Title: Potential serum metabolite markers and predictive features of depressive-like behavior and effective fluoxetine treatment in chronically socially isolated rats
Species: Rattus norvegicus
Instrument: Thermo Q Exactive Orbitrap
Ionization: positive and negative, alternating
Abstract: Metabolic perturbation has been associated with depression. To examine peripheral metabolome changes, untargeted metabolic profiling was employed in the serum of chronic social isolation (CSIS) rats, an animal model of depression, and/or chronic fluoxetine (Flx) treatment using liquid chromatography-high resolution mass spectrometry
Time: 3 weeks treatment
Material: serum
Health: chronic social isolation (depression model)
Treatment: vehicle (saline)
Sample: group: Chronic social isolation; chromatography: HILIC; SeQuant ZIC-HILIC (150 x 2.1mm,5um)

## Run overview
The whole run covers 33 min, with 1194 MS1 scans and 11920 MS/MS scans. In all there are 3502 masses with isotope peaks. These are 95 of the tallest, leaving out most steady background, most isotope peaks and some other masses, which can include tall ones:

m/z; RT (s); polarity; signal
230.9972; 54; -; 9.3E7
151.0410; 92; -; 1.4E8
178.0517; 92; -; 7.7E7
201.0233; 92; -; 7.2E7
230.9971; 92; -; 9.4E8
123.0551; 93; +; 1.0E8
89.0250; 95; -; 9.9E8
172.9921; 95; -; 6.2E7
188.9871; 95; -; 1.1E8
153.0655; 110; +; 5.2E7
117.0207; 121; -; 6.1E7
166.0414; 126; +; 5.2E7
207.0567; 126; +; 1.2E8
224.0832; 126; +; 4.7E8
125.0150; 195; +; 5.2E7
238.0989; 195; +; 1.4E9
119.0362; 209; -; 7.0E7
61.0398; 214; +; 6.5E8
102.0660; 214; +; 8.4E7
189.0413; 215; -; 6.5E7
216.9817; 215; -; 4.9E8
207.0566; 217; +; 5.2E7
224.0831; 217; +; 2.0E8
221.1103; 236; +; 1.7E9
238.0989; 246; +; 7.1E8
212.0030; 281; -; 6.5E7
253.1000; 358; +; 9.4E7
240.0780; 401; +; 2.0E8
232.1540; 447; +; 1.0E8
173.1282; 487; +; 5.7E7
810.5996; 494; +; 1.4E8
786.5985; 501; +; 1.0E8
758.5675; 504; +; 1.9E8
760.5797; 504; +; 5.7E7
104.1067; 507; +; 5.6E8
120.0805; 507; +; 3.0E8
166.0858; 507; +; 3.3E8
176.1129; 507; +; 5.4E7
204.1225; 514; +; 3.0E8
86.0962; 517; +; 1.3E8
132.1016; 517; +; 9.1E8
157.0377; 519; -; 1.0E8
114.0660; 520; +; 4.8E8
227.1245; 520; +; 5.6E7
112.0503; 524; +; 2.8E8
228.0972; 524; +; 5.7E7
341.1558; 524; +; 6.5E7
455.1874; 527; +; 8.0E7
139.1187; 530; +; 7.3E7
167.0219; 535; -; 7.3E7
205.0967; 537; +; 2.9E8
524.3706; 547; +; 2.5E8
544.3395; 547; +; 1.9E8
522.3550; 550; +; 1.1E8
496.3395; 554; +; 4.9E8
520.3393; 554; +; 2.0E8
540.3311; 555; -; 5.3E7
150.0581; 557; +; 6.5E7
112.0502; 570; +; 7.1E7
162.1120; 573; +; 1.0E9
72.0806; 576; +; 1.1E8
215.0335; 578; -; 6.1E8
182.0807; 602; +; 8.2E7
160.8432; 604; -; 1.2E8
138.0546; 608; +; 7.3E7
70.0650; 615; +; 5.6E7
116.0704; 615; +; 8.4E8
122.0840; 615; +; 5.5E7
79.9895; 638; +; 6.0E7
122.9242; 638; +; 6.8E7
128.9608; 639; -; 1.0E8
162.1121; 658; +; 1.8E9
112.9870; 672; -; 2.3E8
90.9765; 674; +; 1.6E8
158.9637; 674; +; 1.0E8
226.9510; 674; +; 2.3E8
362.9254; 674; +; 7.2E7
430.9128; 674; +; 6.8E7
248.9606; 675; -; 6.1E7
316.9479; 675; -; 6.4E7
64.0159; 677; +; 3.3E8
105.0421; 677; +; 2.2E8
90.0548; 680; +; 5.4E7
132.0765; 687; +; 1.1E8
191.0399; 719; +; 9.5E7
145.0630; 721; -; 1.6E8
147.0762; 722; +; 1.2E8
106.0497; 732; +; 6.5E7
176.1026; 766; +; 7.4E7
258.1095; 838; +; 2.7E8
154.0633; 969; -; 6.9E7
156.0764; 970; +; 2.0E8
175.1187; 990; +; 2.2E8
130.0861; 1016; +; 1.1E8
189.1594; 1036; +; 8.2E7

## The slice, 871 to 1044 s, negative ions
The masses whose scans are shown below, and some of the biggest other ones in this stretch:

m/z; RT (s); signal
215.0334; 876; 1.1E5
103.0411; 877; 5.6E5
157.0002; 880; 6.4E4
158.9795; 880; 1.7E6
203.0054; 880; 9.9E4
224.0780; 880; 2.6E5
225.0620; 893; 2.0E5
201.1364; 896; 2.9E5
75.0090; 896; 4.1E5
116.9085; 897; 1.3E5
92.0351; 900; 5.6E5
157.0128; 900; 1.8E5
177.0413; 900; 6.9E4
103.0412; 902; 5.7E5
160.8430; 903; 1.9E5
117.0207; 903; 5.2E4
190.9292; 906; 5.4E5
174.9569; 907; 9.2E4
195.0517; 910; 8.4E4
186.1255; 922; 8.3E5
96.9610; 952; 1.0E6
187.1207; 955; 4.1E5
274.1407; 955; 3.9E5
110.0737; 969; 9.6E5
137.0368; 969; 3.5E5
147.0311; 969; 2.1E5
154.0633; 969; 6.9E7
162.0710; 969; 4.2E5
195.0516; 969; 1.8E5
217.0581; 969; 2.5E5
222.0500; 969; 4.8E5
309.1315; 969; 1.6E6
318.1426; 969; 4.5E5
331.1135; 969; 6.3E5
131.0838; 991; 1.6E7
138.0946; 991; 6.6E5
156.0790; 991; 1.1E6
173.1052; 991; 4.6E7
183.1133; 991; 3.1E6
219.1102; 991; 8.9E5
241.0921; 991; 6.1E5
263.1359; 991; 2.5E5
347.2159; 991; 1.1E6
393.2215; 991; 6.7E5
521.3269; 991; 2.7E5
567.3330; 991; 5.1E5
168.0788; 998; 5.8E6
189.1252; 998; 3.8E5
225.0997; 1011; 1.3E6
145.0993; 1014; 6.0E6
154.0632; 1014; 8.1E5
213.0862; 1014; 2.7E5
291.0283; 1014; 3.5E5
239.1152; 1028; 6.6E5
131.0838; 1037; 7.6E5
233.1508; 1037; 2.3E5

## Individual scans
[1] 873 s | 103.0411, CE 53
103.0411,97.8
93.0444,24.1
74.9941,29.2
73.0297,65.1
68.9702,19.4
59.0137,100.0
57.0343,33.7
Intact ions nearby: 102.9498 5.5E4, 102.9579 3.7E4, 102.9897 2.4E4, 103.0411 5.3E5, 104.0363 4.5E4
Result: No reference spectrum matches. No formula scored well.

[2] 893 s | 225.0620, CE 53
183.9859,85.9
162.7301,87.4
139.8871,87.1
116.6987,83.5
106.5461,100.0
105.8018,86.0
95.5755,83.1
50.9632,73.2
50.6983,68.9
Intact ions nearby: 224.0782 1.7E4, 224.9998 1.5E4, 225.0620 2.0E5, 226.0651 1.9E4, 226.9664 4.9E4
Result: Best ion formula, uncertain: C8H9N4O4-. Another ion of the same compound would help confirm this. Some main peaks are unassigned, so the spectrum may be mixed.

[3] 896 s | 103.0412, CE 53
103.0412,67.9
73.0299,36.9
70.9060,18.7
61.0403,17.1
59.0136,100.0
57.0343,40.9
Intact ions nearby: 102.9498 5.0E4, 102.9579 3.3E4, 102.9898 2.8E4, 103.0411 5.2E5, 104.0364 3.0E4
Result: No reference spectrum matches. No formula scored well. Neutral losses: CH2O to 73.0299.

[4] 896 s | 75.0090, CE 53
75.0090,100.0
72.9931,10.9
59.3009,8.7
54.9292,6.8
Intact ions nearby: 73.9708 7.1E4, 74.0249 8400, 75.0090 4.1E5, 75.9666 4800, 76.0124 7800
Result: Ion C2H3O3-, likely [M-H]- of C2H4O3; structure open.

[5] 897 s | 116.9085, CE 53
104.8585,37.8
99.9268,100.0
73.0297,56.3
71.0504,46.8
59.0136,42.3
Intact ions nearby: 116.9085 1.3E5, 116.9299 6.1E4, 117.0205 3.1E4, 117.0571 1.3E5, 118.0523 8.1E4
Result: Likely inorganic or metal-containing ion. A better scan would help confirm this. The spectrum may be mixed.

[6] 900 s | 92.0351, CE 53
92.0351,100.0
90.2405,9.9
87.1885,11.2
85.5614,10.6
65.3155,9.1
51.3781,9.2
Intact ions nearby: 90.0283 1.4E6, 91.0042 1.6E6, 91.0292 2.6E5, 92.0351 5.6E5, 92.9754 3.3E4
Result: Best ion formula, uncertain: C2H6NO3-. A better scan would help confirm this.

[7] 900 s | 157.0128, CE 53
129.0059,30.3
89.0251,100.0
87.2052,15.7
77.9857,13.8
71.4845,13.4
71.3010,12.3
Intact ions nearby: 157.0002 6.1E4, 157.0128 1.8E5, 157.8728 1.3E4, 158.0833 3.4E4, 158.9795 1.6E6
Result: Best ion formula, uncertain: C5H2N4NaO-. Another ion of the same compound would help confirm this. Some main peaks are unassigned, so the spectrum may be mixed.

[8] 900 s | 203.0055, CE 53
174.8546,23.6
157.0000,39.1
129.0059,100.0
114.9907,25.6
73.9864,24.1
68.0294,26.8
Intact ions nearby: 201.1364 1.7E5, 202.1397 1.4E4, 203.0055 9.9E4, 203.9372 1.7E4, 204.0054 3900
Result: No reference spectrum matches. No formula scored well. Neutral losses: CH2O2 to 157.0000, C2H2O3 to 129.0059.

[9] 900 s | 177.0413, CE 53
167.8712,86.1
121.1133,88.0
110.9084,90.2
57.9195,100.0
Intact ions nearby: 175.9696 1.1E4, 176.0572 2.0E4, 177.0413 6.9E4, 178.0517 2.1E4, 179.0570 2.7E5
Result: Best ion formula, uncertain: C7H5N4O2-. Some main peaks are unassigned, so the spectrum may be mixed.

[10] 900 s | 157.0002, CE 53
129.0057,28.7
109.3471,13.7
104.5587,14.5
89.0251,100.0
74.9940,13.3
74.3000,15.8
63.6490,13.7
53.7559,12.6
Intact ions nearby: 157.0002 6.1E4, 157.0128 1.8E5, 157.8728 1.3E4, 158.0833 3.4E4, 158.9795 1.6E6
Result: Likely magnesium adduct ion: MgC5HN4O-. The spectrum may be mixed.

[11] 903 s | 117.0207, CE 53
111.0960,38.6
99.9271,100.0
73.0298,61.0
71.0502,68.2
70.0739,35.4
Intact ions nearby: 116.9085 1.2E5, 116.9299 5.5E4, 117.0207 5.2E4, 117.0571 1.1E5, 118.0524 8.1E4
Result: Best ion formula, uncertain: C5HN4-. Another ion of the same compound would help confirm this. Some main peaks are unassigned, so the spectrum may be mixed. The spectrum may be mixed.

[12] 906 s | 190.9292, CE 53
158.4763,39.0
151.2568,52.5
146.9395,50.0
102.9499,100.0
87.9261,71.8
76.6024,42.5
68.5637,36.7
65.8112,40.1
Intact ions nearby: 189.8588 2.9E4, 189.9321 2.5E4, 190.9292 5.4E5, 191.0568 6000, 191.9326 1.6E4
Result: Likely inorganic or metal-containing ion. A better scan would help confirm this.

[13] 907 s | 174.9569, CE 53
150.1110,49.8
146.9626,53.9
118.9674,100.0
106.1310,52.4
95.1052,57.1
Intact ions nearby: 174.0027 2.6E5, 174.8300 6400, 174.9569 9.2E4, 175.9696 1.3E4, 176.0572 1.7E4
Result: Likely inorganic or metal-containing ion. A better scan would help confirm this.

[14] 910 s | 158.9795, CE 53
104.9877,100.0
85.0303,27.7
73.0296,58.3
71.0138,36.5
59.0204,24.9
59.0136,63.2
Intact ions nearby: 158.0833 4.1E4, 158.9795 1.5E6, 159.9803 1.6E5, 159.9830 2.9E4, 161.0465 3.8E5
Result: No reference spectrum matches. No formula scored well.

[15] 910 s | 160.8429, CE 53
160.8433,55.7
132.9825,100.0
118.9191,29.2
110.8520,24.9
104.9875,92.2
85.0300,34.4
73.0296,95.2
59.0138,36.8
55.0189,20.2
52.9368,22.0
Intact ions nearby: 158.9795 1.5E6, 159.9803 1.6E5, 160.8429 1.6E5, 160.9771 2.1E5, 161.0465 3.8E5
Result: Likely inorganic or metal-containing ion. A better scan would help confirm this. The spectrum may be mixed.

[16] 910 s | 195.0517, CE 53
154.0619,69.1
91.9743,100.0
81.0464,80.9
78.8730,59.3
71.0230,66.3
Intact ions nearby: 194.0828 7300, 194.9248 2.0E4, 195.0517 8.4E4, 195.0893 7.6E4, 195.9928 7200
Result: Best ion formula, uncertain: C7H7N4O3-. A better scan would help confirm this. Some main peaks are unassigned, so the spectrum may be mixed. The spectrum may be mixed.

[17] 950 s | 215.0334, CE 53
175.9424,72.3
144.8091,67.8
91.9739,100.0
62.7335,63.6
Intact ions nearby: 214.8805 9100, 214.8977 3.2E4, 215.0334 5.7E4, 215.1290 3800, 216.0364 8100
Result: Best ion formula, uncertain: C7H8ClN4O2-. Another ion of the same compound would help confirm this. Some main peaks are unassigned, so the spectrum may be mixed.

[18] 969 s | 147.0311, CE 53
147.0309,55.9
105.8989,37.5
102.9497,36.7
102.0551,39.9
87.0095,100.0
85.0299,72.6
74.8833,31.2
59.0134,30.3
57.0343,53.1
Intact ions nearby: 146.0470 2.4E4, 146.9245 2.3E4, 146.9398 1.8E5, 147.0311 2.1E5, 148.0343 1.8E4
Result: The ion is C5H7O5-.
Peaks:
  57.0343: C3H5O- (loss of C2H2O4)
  59.0134: C2H3O2- (loss of C3H4O3)
  85.0299: C4H5O2- (loss of CH2O3)
  87.0095: C3H3O3- (loss of C2H4O2)
  147.0309: precursor

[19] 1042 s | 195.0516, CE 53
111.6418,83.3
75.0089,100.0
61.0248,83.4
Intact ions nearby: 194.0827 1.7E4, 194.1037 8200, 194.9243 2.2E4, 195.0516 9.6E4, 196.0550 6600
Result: Best ion formula, uncertain: C7H7N4O3-. A better scan would help confirm this. Some main peaks are unassigned, so the spectrum may be mixed.

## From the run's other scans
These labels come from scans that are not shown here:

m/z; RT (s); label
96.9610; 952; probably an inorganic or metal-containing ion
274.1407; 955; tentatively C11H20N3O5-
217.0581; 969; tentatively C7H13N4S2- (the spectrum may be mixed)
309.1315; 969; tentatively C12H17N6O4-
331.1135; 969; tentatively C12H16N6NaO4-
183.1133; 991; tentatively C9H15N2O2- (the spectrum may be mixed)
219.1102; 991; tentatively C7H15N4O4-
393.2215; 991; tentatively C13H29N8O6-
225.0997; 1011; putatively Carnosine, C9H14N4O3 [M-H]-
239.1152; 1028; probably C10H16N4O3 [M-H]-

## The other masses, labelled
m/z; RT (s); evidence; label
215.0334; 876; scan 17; tentatively C7H8ClN4O2- (the spectrum may be mixed)
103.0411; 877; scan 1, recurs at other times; unlabelled (perhaps background, or a peak's tail)
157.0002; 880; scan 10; probably a magnesium adduct ion
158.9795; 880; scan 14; unlabelled
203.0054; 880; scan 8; unlabelled
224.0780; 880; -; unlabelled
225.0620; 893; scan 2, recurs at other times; tentatively C8H9N4O4- (the spectrum may be mixed) (perhaps background, or a peak's tail)
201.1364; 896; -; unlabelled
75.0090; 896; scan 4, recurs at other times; probably C2H4O3 [M-H]- (perhaps background, or a peak's tail)
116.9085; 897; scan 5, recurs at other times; probably an inorganic or metal-containing ion (perhaps background, or a peak's tail)
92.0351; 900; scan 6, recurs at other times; tentatively C2H6NO3- (perhaps background, or a peak's tail)
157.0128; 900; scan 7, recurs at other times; tentatively C5H2N4NaO- (the spectrum may be mixed) (perhaps background, or a peak's tail)
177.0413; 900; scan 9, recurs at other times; tentatively C7H5N4O2- (the spectrum may be mixed) (perhaps background, or a peak's tail)
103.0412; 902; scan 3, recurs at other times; unlabelled (perhaps background, or a peak's tail)
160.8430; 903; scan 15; probably an inorganic or metal-containing ion
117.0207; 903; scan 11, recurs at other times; tentatively C5HN4- (the spectrum may be mixed) (perhaps background, or a peak's tail)
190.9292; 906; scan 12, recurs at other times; probably an inorganic or metal-containing ion (perhaps background, or a peak's tail)
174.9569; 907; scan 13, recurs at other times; probably an inorganic or metal-containing ion (perhaps background, or a peak's tail)
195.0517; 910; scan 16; tentatively C7H7N4O3- (the spectrum may be mixed)
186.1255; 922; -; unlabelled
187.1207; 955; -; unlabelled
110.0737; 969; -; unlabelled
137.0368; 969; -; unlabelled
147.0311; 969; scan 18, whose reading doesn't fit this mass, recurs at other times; unlabelled (perhaps background, or a peak's tail)
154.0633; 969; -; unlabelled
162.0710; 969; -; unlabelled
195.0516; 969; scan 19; tentatively C7H7N4O3- (the spectrum may be mixed)
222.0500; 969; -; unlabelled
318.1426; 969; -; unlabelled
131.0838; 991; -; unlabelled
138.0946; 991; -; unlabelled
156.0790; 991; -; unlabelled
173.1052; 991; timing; probably [M-H]- of the molecule that gives 219.1102 (tentatively C6H14N4O2)
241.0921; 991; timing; probably [M-H+HCOONa]- of the molecule that gives 219.1102 (tentatively C6H14N4O2)
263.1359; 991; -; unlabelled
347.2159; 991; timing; probably [2M-H]- of the molecule that gives 219.1102 (tentatively C6H14N4O2)
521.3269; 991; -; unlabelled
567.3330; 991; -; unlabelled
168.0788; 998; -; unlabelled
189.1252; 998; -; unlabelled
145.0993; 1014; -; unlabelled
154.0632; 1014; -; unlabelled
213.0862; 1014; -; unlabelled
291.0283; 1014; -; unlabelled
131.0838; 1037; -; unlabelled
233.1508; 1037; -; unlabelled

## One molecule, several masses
- At 991 s, 4 masses probably come from one molecule, C6H14N4O2: 219.1102 [M+HCOO]-, 173.1052 [M-H]-, 241.0921 [M-H+HCOONa]- and 347.2159 [2M-H]-.